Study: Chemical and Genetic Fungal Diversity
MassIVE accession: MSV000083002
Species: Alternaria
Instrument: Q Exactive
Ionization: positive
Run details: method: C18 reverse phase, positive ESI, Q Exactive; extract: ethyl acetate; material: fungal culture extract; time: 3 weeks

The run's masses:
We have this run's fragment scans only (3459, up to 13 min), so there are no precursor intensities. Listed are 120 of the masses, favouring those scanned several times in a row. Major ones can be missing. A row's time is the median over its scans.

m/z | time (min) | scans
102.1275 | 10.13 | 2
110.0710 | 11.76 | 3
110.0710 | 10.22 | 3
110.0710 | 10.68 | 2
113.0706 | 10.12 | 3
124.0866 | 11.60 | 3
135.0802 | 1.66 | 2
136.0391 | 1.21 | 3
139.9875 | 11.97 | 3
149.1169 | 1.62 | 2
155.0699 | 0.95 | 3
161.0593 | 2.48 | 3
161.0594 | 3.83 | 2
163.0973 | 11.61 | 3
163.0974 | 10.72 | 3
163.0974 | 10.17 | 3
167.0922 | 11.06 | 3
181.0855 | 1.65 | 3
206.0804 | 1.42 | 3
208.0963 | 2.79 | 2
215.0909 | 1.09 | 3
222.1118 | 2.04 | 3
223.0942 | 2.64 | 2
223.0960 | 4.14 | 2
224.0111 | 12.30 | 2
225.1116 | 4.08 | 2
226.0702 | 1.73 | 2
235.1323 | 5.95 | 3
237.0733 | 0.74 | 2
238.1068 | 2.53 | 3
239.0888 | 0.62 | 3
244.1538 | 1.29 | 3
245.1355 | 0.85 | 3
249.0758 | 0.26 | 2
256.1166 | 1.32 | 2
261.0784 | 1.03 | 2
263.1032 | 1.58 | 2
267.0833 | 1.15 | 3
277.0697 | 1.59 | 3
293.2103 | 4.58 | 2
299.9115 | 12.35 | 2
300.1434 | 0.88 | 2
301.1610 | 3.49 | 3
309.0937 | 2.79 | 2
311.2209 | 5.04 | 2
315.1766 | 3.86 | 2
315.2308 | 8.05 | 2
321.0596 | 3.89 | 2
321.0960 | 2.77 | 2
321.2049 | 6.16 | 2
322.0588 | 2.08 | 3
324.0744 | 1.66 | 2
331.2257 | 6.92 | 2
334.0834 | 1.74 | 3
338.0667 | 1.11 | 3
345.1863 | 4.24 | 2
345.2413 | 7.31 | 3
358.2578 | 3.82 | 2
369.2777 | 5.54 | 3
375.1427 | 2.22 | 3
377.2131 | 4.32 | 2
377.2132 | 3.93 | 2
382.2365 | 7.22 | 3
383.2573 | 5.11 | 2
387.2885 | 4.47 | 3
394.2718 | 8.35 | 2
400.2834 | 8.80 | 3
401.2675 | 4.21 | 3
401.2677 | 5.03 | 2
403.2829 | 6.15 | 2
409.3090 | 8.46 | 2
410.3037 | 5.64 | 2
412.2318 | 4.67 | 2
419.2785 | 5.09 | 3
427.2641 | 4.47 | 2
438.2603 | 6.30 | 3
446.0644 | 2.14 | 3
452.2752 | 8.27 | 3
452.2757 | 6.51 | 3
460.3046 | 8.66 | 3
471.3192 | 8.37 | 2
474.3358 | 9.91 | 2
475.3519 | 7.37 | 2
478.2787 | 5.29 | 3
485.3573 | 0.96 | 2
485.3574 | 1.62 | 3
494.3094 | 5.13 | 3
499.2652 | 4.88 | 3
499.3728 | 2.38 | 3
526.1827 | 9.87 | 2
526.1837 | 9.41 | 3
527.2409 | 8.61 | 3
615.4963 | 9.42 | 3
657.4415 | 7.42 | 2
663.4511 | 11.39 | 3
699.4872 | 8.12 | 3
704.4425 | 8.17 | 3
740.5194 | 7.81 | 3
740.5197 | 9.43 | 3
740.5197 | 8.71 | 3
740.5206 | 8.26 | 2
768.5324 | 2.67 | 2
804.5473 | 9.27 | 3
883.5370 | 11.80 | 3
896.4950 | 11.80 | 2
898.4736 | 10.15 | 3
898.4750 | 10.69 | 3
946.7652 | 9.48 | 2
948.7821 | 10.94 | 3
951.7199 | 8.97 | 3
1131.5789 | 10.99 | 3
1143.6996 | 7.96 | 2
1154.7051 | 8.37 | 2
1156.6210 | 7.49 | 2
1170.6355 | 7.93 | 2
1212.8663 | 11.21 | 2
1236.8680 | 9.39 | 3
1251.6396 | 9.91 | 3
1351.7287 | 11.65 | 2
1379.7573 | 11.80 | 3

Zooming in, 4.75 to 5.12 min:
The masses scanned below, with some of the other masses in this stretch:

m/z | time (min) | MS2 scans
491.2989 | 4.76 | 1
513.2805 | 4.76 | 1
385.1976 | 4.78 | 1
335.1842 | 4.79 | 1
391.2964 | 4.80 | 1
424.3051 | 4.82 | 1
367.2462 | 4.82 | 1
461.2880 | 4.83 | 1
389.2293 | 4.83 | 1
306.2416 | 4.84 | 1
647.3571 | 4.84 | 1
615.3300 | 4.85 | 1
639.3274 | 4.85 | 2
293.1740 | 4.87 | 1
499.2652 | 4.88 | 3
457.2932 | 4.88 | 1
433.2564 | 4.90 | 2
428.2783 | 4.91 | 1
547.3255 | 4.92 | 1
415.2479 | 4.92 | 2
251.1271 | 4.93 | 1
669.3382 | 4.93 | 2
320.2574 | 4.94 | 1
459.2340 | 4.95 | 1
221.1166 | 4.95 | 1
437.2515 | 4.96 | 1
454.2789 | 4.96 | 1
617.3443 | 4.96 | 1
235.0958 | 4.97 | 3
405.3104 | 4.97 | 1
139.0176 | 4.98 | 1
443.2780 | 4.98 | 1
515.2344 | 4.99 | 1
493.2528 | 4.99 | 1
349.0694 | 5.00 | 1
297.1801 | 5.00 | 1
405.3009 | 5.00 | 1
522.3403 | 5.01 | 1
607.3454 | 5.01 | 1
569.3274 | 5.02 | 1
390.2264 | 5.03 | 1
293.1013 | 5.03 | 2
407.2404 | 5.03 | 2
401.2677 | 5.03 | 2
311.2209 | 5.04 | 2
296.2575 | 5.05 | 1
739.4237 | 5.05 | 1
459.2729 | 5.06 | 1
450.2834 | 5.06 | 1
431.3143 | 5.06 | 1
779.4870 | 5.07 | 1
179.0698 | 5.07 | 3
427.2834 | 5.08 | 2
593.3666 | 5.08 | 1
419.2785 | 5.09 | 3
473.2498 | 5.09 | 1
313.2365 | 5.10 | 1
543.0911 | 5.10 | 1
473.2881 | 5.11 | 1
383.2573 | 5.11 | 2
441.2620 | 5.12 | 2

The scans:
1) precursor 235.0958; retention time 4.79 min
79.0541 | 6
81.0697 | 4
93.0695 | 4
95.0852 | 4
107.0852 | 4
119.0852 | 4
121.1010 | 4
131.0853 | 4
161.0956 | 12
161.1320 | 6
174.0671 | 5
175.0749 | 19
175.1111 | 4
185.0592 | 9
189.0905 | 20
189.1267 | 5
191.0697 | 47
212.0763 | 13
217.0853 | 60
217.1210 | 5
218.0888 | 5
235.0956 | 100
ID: Ion C13H15O4+, likely [M+H]+ of C13H14O4; structure open. (p = 0.82)

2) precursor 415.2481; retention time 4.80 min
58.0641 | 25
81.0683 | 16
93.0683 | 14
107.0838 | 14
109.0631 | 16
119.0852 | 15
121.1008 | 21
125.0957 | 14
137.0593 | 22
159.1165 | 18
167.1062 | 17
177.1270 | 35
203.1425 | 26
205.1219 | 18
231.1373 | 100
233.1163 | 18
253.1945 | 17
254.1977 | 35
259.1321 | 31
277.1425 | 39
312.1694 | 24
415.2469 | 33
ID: Best ion formula, uncertain: C25H35O5+. This ion alone may not settle the call. (p = 0.71)

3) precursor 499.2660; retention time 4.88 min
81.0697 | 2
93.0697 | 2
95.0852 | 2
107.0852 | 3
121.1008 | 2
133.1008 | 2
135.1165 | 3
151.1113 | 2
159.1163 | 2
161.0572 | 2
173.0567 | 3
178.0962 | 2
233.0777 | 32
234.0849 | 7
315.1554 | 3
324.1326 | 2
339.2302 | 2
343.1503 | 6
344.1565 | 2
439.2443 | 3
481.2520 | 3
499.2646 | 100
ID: Peaks explained: 343.1503 C18H24NaO5+, 315.1554 C17H24NaO4+, 233.0777 C11H14NaO4+, 173.0567 C9H10NaO2+, 135.1165 C10H15+, 107.0852 C8H11+. Ion C27H40NaO7+, likely [M+Na]+ of C27H40O7; structure open. (p = 0.94).
Candidates for C27H40O7 [M+Na]+, with the chance of each:
- asnovolin I, COC(=O)CCC1(C)C(C(C)(C)O)CCC(C)C12CC1(C)C(C)=C(C(=O)OC)C(=O)C(C)=C1O2: 13%
- other: 87%

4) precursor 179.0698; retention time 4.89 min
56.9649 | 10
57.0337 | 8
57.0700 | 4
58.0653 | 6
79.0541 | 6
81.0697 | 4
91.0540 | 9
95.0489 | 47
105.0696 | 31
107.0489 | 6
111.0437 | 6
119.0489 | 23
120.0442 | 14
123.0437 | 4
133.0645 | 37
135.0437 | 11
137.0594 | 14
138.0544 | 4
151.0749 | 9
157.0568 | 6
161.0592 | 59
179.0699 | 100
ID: Peaks explained: 161.0592 C10H9O2+, 133.0645 C9H9O+, 105.0696 C8H9+, 95.0489 C6H7O+. Ion C10H11O3+, likely [M+H]+ of C10H10O3; structure open. (p = 0.88)

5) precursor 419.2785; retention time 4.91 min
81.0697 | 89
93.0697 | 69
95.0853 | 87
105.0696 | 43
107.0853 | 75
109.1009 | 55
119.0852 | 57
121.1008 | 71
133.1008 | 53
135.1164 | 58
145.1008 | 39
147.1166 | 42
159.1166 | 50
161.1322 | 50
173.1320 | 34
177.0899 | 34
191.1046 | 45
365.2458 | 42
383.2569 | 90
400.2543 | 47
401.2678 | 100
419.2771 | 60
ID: Peaks explained: 401.2678 C25H37O4+, 383.2569 C25H35O3+, 95.0853 C7H11+, 81.0697 C6H9+. Ion C25H39O5+, likely [M+H]+ of C25H38O5; structure open. (p = 0.85)

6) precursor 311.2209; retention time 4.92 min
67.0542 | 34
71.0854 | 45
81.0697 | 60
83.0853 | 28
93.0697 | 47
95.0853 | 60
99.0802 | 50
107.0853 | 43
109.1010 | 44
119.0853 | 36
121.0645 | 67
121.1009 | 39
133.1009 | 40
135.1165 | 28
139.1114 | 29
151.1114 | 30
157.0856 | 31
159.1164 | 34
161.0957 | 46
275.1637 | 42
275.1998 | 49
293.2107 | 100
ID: Composition C18H31O4+; not identified further. (p = 1.00)

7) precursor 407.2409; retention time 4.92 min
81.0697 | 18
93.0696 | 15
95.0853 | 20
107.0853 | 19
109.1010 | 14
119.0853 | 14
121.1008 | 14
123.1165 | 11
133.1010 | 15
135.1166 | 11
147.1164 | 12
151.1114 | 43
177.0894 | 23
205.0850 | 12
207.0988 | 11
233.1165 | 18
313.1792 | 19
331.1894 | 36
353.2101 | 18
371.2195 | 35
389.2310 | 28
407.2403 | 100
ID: Peaks explained: 389.2310 C23H33O5+, 371.2195 C23H31O4+, 331.1894 C20H27O4+, 151.1114 C10H15O+, 107.0853 C8H11+, 95.0853 C7H11+. The ion is best explained as C23H35O6+.

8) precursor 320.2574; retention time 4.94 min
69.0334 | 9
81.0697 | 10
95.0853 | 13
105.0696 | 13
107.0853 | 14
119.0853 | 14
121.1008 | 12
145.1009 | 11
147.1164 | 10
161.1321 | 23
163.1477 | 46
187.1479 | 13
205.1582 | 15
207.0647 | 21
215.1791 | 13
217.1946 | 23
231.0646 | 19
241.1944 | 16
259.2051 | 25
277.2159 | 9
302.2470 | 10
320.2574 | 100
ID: Assigned ions: 259.2051 C18H27O+, 163.1477 C12H19+. Composition C20H34NO2+; not identified further. (p = 0.99)

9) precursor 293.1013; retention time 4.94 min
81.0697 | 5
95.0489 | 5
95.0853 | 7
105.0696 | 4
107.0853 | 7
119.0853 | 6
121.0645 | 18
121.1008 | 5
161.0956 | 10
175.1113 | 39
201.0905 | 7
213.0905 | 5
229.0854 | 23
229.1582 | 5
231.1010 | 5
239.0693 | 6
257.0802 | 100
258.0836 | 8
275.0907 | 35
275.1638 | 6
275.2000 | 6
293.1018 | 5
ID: Losses from the precursor: H2O to 275.0907, 2 H2O to 257.0802, CH2O2 + H2O to 229.0854. [M+H]+ of C15H16O6; a weak lead is Altenuene, COc1cc(O)c2c(c1)C1=CC(O)C(O)CC1(C)OC2=O or something close to it. (p = 0.70).
Candidates for C15H16O6 [M+H]+, with the chance of each:
- Altenuene, COc1cc(O)c2c(c1)C1=CC(O)C(O)CC1(C)OC2=O: 48%
- other: 52%

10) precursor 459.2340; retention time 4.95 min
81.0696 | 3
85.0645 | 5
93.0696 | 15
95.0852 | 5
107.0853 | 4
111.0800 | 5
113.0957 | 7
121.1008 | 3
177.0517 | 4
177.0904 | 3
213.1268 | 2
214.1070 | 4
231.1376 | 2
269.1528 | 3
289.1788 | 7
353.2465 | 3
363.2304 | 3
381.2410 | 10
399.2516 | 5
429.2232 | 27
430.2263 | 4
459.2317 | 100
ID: Ion C24H36NaO7+, likely [M+Na]+ of C24H36O7; structure open. (p = 0.96)

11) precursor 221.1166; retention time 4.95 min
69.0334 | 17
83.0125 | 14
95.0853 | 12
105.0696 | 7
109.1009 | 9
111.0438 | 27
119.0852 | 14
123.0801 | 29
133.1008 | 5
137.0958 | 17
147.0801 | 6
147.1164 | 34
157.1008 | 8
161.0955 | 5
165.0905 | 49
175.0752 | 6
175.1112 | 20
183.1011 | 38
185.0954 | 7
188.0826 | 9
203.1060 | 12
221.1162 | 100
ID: Assigned product ions: 183.1011 C10H15O3+, 175.1112 C12H15O+, 165.0905 C10H13O2+, 147.1164 C11H15+, 123.0801 C8H11O+, 111.0438 C6H7O2+. Composition C13H17O3+; not identified further. (p = 1.00)

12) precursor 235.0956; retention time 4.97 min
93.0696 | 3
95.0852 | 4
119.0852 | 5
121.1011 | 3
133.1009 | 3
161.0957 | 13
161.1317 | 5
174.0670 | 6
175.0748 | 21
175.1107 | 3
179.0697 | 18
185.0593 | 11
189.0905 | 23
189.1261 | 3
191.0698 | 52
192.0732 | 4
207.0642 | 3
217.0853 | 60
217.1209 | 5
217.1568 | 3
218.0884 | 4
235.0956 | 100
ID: Fragment formulas: 217.0853 C13H13O3+, 191.0698 C11H11O3+, 189.0905 C12H13O2+, 175.0748 C11H11O2+. Ion C13H15O4+, likely [M+H]+ of C13H14O4; structure open. (p = 0.83)

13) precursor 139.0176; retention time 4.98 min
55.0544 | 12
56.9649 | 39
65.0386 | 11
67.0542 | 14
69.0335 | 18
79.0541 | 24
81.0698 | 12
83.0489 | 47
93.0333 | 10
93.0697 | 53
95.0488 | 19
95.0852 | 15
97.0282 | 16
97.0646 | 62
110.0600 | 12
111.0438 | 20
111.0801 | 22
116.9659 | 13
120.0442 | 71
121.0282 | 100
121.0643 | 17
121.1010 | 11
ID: Reads as calcium adduct ion (CaC4H7N2O+). A better scan would help confirm this. (p = 0.77)

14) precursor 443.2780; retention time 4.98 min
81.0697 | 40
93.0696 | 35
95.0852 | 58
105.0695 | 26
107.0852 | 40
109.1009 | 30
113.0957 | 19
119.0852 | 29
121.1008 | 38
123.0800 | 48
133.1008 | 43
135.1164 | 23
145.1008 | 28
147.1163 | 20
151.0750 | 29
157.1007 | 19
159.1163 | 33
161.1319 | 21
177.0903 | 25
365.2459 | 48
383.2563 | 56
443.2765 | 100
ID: Peaks explained: 383.2563 C25H35O3+, 365.2459 C25H33O2+, 133.1008 C10H13+, 123.0800 C8H11O+, 107.0852 C8H11+, 95.0852 C7H11+. Composition C27H39O5+; not identified further. (p = 1.00)

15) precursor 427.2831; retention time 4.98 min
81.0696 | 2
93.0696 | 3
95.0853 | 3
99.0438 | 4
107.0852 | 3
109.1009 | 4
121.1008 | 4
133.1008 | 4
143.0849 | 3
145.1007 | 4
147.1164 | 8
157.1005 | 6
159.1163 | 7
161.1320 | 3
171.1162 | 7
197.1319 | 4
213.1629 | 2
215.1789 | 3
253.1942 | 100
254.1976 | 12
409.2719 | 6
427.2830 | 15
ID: Composition C27H39O4+; not identified further. (p = 0.99)

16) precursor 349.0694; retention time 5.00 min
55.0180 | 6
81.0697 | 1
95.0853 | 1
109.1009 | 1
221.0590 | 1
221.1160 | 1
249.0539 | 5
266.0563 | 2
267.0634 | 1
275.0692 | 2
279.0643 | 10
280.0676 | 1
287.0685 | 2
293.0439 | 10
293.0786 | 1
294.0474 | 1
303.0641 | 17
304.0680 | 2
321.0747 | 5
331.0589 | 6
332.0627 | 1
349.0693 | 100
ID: Fragments: 303.0641 C19H11O4+, 293.0439 C17H9O5+, 279.0643 C17H11O4+. Ion C20H13O6+, likely [M+H]+ of C20H12O6; structure open. (p = 0.98).
Candidates for C20H12O6 [M+H]+, with the chance of each:
- Hortein, O=C1CCC(=O)c2c1c(O)c(O)c1c2-c2ccc(O)c3c(O)ccc-1c23: 20%
- other: 80%

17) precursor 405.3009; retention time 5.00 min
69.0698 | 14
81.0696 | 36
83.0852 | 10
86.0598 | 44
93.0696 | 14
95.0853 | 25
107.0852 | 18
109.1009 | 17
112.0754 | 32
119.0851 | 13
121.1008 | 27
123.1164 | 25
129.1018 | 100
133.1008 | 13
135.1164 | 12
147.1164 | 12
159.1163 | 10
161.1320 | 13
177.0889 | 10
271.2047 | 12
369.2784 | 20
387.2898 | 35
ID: Losses from the precursor: H2O to 387.2898. Small ions: 129.1018 C6H13N2O+, 121.1008 C9H13+, 112.0754 C6H10NO+, 86.0598 C4H8NO+, 81.0696 C6H9+.

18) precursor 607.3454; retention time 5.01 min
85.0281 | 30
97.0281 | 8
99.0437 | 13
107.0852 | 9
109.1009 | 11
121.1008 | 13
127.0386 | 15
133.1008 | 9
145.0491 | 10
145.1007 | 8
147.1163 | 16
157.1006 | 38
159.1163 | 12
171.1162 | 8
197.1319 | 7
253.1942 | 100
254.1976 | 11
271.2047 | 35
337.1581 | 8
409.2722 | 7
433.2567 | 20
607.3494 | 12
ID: Assigned ions: 271.2047 C19H27O+, 253.1942 C19H25+, 157.1006 C12H13+, 85.0281 C4H5O2+. Ion C33H51O10+, likely [M+H]+ of C33H50O10; structure open. (p = 0.99)

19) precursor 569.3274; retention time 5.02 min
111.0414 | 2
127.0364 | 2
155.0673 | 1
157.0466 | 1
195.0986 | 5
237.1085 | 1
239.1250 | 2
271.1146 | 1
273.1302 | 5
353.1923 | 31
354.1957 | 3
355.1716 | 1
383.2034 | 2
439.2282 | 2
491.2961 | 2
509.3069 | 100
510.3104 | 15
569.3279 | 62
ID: Assigned product ions: 509.3069 C26H46NaO8+, 353.1923 C17H30NaO6+, 195.0986 C9H16NaO3+. Ion C28H50NaO10+, likely [M+Na]+ of C28H50O10; structure open. (p = 0.99). Class: Prenol lipids.
Candidates for C28H50O10 [M+Na]+, with the chance of each:
- Cosmosporaside H, CC(=O)OC(CC(O)C(C)(O)CCC=C(C)C)C(C)=CCOC(C(O)CO)C(O)C(CO)OCC=C(C)C: 18%
- other: 82%

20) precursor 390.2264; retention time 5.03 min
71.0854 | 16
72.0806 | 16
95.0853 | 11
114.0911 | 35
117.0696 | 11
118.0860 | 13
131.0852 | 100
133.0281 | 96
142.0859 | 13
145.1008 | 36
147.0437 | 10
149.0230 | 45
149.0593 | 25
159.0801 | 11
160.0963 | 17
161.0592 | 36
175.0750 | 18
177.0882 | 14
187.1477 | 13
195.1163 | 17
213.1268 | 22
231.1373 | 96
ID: Peaks explained: 231.1373 C15H19O2+, 161.0592 C10H9O2+, 149.0230 C8H5O3+, 145.1008 C11H13+, 133.0281 C8H5O2+, 131.0852 C10H11+. Composition C22H32NO5+; not identified further. (p = 1.00) Class: Naphthofurans.

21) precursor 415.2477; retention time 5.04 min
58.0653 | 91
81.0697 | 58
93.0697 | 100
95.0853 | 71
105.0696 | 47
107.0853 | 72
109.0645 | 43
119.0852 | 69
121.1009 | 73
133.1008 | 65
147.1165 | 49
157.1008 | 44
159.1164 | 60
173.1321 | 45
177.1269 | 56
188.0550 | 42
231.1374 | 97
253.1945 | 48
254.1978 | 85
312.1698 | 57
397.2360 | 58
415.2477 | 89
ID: Composition C25H35O5+; not identified further. (p = 0.98)

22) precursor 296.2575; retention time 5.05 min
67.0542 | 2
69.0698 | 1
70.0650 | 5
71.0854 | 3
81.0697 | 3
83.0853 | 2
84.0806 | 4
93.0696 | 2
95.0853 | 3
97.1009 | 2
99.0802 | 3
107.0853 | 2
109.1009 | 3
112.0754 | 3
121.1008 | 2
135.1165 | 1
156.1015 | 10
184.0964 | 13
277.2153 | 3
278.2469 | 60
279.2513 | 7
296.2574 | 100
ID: Peaks explained: 278.2469 C18H32NO+, 156.1015 C8H14NO2+, 95.0853 C7H11+, 84.0806 C5H10N+, 71.0854 C5H11+, 70.0650 C4H8N+. Composition C18H34NO2+; not identified further. (p = 1.00)

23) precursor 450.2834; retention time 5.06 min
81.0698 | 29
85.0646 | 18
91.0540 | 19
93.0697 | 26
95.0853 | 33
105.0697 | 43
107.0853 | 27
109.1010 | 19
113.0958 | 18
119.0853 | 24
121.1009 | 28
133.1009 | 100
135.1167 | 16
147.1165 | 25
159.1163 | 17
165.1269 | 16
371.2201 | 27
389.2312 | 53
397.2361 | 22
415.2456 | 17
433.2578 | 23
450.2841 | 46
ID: Composition C25H40NO6+; not identified further. (p = 1.00)

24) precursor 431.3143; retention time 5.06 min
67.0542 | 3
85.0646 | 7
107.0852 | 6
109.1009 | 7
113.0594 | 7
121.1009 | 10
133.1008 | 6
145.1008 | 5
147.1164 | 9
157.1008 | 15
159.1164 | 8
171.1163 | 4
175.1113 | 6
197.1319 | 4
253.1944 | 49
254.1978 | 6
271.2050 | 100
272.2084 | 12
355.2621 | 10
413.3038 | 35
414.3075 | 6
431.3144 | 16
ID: Composition C27H43O4+; not identified further. (p = 1.00) Class: Steroids and steroid derivatives.

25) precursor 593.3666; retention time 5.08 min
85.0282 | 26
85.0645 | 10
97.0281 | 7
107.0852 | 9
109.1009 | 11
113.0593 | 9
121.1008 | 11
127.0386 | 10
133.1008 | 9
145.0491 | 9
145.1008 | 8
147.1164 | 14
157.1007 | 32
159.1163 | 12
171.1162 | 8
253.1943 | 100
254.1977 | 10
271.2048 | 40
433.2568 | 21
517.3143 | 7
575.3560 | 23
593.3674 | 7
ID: Assigned ions: 271.2048 C19H27O+, 253.1943 C19H25+, 157.1007 C12H13+. Composition C33H53O9+; not identified further. (p = 1.00)

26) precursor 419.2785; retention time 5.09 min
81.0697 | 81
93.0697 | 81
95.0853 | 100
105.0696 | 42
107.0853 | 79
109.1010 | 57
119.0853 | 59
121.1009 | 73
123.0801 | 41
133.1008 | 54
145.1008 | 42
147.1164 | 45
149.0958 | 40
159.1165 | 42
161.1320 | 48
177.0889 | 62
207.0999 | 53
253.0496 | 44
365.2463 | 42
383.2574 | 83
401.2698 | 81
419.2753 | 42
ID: Losses from the precursor: 2 H2O to 383.2574, 3 H2O to 365.2463. Ion C25H39O5+, likely [M+H]+ of C25H38O5; structure open. (p = 0.85)

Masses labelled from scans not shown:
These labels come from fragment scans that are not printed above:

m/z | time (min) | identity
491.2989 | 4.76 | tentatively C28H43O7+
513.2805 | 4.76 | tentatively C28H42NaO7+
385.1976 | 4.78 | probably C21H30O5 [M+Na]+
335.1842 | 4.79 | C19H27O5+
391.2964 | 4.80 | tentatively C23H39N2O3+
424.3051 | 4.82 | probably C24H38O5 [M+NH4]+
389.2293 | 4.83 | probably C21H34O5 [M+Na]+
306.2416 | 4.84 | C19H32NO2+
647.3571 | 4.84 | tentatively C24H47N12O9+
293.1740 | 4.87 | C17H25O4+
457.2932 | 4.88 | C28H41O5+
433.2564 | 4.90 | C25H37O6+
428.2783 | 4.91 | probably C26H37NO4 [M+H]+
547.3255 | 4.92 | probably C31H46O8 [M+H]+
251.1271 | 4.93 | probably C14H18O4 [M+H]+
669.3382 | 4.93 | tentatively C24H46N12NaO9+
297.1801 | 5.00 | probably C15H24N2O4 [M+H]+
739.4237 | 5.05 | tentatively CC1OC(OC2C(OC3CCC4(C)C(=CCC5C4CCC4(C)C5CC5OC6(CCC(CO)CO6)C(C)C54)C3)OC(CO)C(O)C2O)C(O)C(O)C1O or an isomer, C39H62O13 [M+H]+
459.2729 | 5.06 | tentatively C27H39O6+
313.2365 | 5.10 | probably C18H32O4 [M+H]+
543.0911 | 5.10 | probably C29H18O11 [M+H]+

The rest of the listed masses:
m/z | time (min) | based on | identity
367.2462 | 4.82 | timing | probably [M+H]+ of the molecule that gives 389.2293 (C21H34O5)
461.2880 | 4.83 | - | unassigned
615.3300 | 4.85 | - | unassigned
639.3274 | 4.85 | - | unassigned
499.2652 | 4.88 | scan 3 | probably C27H40O7 [M+Na]+
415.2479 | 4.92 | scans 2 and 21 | tentatively C25H35O5+
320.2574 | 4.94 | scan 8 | C20H34NO2+
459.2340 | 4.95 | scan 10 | probably C24H36O7 [M+Na]+
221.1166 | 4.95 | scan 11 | C13H17O3+
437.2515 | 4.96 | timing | probably [M+H]+ of the molecule that gives 459.2340 (C24H36O7)
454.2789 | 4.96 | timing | probably [M+NH4]+ of the molecule that gives 459.2340 (C24H36O7)
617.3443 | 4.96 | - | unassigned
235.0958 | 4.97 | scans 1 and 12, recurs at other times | probably C13H14O4 [M+H]+ (perhaps background, or a peak's tail)
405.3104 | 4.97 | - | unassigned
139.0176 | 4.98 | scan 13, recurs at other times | probably a calcium adduct ion (perhaps background, or a peak's tail)
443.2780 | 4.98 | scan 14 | C27H39O5+
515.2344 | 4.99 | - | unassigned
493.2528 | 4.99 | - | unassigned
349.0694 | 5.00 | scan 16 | probably C20H12O6 [M+H]+
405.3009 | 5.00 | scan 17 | unassigned
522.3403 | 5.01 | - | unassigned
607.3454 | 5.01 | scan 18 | probably C33H50O10 [M+H]+
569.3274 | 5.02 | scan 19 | probably C28H50O10 [M+Na]+
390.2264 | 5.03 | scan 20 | C22H32NO5+
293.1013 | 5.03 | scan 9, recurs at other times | tentatively Altenuene or an isomer, C15H16O6 [M+H]+ (perhaps background, or a peak's tail)
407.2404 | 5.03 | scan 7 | C23H35O6+
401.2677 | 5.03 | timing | probably [M+H-H2O]+ of the molecule that gives 419.2785 (C25H38O5)
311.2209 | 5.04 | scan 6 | C18H31O4+
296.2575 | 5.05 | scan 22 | C18H34NO2+
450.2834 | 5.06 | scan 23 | C25H40NO6+
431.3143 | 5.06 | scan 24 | C27H43O4+
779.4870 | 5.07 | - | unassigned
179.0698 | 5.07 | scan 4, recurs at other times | probably C10H10O3 [M+H]+ (perhaps background, or a peak's tail)
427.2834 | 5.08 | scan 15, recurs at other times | C27H39O4+ (perhaps background, or a peak's tail)
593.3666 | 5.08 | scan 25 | C33H53O9+
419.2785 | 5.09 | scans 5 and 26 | probably C25H38O5 [M+H]+
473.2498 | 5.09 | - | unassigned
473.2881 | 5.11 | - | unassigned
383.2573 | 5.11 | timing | probably [M+H-2H2O]+ of the molecule that gives 419.2785 (C25H38O5)
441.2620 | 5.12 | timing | probably [M+Na]+ of the molecule that gives 419.2785 (C25H38O5)

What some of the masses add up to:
- At 4.83 min, 2 masses probably come from one molecule, C21H34O5: 389.2293 [M+Na]+ and 367.2462 [M+H]+.
- At 4.95 min, 3 masses probably come from one molecule, C24H36O7: 459.2340 [M+Na]+, 437.2515 [M+H]+ and 454.2789 [M+NH4]+.
- At 5.09 min, 4 masses probably come from one molecule, C25H38O5: 419.2785 [M+H]+, 441.2620 [M+Na]+, 401.2677 [M+H-H2O]+ and 383.2573 [M+H-2H2O]+.